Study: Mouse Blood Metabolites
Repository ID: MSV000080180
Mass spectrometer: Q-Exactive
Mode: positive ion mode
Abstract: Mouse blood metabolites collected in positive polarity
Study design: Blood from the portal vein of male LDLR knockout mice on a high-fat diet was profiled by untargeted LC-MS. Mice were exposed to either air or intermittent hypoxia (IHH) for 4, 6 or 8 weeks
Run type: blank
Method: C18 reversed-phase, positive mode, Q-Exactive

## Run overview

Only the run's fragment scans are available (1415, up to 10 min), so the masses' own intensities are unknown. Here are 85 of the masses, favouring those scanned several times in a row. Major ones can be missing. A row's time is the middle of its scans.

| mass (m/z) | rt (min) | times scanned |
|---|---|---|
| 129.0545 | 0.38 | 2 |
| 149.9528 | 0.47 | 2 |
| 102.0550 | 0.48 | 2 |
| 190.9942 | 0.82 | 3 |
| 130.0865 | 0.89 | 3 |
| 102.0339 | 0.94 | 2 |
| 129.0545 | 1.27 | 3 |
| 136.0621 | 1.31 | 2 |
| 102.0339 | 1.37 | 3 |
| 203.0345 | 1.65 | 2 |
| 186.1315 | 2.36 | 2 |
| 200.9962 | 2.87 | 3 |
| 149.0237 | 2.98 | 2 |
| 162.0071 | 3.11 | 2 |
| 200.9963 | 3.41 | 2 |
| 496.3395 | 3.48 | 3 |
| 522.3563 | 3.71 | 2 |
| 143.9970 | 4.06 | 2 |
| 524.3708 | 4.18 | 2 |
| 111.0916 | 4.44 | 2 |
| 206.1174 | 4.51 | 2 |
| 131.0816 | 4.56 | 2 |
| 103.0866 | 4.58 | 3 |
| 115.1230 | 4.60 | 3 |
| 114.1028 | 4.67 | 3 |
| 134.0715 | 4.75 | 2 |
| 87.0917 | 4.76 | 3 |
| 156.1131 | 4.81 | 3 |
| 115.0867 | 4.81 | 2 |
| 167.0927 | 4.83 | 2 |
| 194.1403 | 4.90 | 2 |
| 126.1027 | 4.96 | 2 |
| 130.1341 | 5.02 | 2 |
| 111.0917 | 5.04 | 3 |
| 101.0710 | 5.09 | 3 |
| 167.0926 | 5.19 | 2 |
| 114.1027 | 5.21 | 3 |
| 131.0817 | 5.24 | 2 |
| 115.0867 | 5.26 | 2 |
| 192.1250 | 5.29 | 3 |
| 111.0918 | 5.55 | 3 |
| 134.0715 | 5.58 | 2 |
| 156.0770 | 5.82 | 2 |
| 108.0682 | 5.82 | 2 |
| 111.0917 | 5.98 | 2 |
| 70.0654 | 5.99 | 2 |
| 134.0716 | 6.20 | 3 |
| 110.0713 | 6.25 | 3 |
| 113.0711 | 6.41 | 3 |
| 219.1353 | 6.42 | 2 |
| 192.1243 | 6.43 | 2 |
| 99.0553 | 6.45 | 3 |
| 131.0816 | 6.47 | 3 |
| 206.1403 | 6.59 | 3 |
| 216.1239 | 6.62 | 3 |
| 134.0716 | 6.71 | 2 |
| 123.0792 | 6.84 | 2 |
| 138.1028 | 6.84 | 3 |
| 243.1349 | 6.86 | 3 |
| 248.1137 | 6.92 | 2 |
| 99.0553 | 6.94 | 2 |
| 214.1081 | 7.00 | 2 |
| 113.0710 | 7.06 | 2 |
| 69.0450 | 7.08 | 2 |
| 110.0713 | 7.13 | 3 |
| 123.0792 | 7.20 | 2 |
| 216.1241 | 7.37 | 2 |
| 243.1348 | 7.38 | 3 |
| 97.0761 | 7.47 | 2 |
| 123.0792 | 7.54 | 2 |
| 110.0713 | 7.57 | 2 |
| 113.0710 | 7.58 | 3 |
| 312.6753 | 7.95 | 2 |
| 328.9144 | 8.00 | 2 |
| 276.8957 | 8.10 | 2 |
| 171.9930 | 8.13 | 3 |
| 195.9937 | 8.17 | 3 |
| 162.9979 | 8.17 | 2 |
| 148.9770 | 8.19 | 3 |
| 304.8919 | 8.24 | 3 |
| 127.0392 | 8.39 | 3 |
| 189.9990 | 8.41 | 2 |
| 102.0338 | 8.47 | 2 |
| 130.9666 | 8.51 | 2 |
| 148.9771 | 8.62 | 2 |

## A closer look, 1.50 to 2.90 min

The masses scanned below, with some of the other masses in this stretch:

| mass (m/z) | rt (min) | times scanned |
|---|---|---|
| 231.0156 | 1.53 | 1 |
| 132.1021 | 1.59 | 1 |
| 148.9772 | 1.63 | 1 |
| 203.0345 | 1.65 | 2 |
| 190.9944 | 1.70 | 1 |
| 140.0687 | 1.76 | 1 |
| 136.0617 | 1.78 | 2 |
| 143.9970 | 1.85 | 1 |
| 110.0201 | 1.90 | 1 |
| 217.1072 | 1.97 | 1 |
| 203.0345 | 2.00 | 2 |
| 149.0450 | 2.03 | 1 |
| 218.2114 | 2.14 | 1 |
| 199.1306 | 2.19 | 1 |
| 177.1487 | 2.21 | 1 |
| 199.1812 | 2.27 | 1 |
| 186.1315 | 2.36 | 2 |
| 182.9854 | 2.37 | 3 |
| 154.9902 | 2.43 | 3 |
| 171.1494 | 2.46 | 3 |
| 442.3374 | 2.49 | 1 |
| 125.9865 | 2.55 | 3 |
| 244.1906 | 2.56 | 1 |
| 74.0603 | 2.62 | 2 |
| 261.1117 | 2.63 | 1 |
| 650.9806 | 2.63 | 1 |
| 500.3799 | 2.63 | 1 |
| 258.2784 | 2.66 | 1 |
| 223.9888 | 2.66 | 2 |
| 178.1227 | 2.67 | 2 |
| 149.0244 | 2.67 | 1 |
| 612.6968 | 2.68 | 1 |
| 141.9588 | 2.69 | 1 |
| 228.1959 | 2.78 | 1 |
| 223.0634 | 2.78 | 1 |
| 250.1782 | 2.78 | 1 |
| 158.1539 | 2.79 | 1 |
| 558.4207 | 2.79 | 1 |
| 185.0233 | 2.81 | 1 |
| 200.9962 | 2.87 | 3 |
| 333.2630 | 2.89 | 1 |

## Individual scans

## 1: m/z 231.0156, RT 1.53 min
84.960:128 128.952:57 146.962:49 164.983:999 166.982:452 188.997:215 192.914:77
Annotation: Reads as inorganic or metal-containing ion. Estimated probability 0.80.

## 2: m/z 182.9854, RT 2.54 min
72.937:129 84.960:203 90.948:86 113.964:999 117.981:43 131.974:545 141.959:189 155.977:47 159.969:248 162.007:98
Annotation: Reads as inorganic or metal-containing ion. Estimated probability 0.80.

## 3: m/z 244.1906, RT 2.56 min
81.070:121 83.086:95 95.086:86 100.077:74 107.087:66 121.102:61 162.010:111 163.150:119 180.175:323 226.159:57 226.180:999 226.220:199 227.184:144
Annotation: [M+H]+ of C13H25NO3; probably N-Undecanoylglycine, CCCCCCCCCCC(=O)NCC(=O)O or a near isomer. This scan alone may not settle the call. Estimated probability 0.74.
Annotated peaks:
- 81.070 = C6H9+
- 83.086 = C6H11+
- 95.086 = C7H11+
- 180.175 = C12H22N+ (loss of CH2O2 + H2O)
- 226.180 = C13H24NO2+ (loss of H2O)

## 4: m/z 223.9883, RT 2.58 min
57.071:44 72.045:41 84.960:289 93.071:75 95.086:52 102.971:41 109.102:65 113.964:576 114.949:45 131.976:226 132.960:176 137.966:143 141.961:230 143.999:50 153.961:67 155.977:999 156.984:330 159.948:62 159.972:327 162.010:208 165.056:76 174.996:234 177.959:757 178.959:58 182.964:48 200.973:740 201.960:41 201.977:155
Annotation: Reads as inorganic or metal-containing ion. Estimated probability 0.80.

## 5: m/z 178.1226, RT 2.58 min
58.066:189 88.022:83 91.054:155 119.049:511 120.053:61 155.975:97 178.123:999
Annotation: Ion C11H16NO+, likely [M+H]+ of C11H15NO; structure open. This scan alone may not settle the call. Estimated probability 0.91.
Annotated peaks:
- 58.066 = C3H8N+
- 91.054 = C7H7+ (loss of C4H9NO)
- 119.049 = C8H7O+ (loss of C3H9N)
- 178.123 = precursor

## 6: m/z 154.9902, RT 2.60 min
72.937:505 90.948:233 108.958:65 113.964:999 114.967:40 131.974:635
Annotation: Reads as inorganic or metal-containing ion. Estimated probability 0.80.

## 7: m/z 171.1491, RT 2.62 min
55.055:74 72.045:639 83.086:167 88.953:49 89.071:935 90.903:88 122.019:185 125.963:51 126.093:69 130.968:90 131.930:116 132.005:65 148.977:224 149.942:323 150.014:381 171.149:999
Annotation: Tentatively 3-Cyclohexyl-1,1-dimethylurea, CN(C)C(=O)NC1CCCCC1 (C9H18N2O, [M+H]+). This scan alone may not settle the call. Estimated probability 0.58.
Candidates for C9H18N2O [M+H]+, with the chance of each:
- 3-Cyclohexyl-1,1-dimethylurea, CN(C)C(=O)NC1CCCCC1, p=58%
- something else, p=42%
Annotated peaks:
- 55.055 = C4H7+
- 72.045 = C3H6NO+ (loss of C6H13N)
- 83.086 = C6H11+ (loss of C3H8N2O)
- 89.071 = C3H9N2O+ (loss of C6H10)
- 171.149 = precursor

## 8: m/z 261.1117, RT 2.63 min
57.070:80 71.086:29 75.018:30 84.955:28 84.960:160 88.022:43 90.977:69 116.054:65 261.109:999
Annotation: Small ions: 71.086 C5H11+, 57.070 C4H9+.

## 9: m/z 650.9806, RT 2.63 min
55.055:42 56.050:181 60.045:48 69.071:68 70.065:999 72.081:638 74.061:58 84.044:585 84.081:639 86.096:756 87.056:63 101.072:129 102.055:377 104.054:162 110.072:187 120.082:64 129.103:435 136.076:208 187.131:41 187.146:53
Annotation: Small ions: 136.076 C8H10NO+, 129.103 C6H13N2O+, 102.055 C4H8NO2+, 101.072 C4H9N2O+, 87.056 C3H7N2O+, 86.096 C5H12N+, 84.081 C5H10N+, 84.044 C4H6NO+, 74.061 C3H8NO+, 72.081 C4H10N+, 70.065 C4H8N+, 69.071 C5H9+, 56.050 C3H6N+. Possible markers: 136.076 (tyrosine immonium), 86.096 (leucine or isoleucine immonium), 84.081 (lysine or pipecolate immonium).

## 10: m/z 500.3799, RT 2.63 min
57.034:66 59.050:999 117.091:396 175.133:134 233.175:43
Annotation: [M+NH4]+ of C24H50O9, probably PPG (8), CC(O)COC(C)COC(C)COC(C)COC(C)COC(C)COC(C)COC(C)CO. Estimated probability 0.72. Class: Organooxygen compounds.
Candidates for C24H50O9 [M+NH4]+, with the chance of each:
- PPG (8), CC(O)COC(C)COC(C)COC(C)COC(C)COC(C)COC(C)COC(C)CO, p=72%
- CC(O)COC(C)COC(C)COC(C)COCC(C)OCC(C)OCC(C)OCC(C)O, p=6%
- something else, p=22%
Annotated peaks:
- 57.034 = C3H5O+
- 59.050 = C3H7O+
- 117.091 = C6H13O2+
- 175.133 = C9H19O3+
- 233.175 = C12H25O4+

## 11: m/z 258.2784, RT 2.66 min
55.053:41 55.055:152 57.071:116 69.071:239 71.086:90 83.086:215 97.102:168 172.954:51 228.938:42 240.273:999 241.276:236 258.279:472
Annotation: Small ions: 71.086 C5H11+, 57.071 C4H9+, 55.055 C4H7+.

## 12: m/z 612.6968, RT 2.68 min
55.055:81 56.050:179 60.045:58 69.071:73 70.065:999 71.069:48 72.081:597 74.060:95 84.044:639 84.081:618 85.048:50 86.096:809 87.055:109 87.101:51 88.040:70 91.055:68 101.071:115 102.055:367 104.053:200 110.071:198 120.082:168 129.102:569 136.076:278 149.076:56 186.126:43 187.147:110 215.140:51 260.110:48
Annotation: Small ions: 136.076 C8H10NO+, 102.055 C4H8NO2+, 101.071 C4H9N2O+, 91.055 C7H7+, 88.040 C3H6NO2+, 87.055 C3H7N2O+, 86.096 C5H12N+, 84.081 C5H10N+, 84.044 C4H6NO+, 74.060 C3H8NO+, 72.081 C4H10N+, 70.065 C4H8N+, 69.071 C5H9+, 60.045 C2H6NO+, 56.050 C3H6N+, 55.055 C4H7+. Possible markers: 136.076 (tyrosine immonium), 86.096 (leucine or isoleucine immonium), 84.081 (lysine or pipecolate immonium).

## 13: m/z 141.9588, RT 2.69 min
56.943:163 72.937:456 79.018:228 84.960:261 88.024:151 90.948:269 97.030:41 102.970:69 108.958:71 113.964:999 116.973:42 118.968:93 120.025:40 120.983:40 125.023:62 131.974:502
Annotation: Reads as inorganic or metal-containing ion. Estimated probability 0.80.

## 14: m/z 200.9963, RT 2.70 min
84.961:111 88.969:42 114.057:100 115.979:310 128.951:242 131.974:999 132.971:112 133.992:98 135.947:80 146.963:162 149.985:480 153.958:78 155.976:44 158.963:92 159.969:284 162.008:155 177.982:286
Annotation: Reads as inorganic or metal-containing ion. Estimated probability 0.80.

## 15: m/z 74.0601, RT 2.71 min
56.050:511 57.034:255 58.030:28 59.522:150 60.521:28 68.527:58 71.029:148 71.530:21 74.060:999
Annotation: Ion C3H8NO+, likely [M+H]+ of C3H7NO; structure open. Estimated probability 0.98.
Candidates for C3H7NO [M+H]+, with the chance of each:
- Aminoacetone, CC(=O)CN, p=39%
- Propanamide, CCC(N)=O, p=4%
- 3-Aminopropanal, NCCC=O, p=3%
- something else, p=54%
Annotated peaks:
- 56.050 = C3H6N+ (loss of H2O)
- 57.034 = C3H5O+ (loss of NH3)
- 58.030 = C2H4NO+ (loss of CH4)
- 74.060 = precursor

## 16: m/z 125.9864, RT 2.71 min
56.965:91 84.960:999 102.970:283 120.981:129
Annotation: Likely calcium adduct ion: CaC3H4NO2+. Estimated probability 0.65.

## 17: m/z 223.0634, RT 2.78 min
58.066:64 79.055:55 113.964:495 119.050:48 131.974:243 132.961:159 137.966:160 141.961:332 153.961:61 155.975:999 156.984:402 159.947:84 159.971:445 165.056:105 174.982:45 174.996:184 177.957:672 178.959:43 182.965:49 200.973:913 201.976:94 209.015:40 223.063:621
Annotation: Reads as inorganic or metal-containing ion. This scan alone may not settle the call. Estimated probability 0.78.

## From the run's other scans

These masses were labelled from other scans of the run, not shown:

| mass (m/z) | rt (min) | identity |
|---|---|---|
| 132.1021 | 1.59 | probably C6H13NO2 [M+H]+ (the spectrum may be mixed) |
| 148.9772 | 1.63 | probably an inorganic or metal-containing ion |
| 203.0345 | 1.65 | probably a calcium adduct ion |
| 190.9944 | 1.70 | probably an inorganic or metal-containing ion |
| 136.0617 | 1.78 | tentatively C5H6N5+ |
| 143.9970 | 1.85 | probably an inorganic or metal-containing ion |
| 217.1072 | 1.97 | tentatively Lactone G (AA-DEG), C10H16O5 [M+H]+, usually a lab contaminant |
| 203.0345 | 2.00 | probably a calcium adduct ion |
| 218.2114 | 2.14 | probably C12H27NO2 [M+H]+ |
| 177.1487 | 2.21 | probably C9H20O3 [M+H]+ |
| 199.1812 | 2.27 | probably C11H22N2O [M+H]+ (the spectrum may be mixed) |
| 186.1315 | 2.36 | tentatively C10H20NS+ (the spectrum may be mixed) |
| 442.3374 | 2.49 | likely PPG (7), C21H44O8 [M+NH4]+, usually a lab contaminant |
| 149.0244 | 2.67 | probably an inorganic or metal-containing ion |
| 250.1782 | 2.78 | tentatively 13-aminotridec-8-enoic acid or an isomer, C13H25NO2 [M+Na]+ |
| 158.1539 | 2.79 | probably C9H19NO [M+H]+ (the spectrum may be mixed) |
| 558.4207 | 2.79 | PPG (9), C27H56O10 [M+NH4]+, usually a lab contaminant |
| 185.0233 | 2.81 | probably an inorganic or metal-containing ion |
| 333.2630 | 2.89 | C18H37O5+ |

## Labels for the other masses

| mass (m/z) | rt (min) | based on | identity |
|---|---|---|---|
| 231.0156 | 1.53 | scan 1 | probably an inorganic or metal-containing ion |
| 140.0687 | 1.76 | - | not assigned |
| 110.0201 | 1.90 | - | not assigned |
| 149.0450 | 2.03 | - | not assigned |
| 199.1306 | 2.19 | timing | probably [M+Na]+ of the molecule that gives 177.1487 (C9H20O3) |
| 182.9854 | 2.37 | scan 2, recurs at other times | probably an inorganic or metal-containing ion (perhaps background, or a peak's tail) |
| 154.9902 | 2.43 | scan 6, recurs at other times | probably an inorganic or metal-containing ion (perhaps background, or a peak's tail) |
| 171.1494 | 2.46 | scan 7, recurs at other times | tentatively 3-Cyclohexyl-1,1-dimethylurea, C9H18N2O [M+H]+ (perhaps background, or a peak's tail) |
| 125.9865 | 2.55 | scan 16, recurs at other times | probably a calcium adduct ion (perhaps background, or a peak's tail) |
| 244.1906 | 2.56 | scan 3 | likely N-Undecanoylglycine or an isomer, C13H25NO3 [M+H]+ |
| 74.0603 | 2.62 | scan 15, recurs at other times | probably C3H7NO [M+H]+ (perhaps background, or a peak's tail) |
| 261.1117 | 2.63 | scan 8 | not assigned |
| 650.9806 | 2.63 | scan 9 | not assigned |
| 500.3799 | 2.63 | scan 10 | likely PPG (8), C24H50O9 [M+NH4]+, usually a lab contaminant |
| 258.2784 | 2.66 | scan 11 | not assigned |
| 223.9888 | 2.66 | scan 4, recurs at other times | probably an inorganic or metal-containing ion (perhaps background, or a peak's tail) |
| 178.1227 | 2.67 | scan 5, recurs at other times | probably C11H15NO [M+H]+ (perhaps background, or a peak's tail) |
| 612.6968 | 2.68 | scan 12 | not assigned |
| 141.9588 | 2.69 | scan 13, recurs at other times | probably an inorganic or metal-containing ion (perhaps background, or a peak's tail) |
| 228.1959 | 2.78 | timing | probably [M+H]+ of the molecule that gives 250.1782 (tentatively 13-aminotridec-8-enoic acid or an isomer) |
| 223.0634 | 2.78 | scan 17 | probably an inorganic or metal-containing ion |
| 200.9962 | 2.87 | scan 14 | probably an inorganic or metal-containing ion |

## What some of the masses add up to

- At 2.21 min, 2 masses probably come from one molecule, C9H20O3: 177.1487 [M+H]+ and 199.1306 [M+Na]+.
- At 2.78 min, 2 masses probably come from one molecule, tentatively 13-aminotridec-8-enoic acid or an isomer (C13H25NO2): 250.1782 [M+Na]+ and 228.1959 [M+H]+.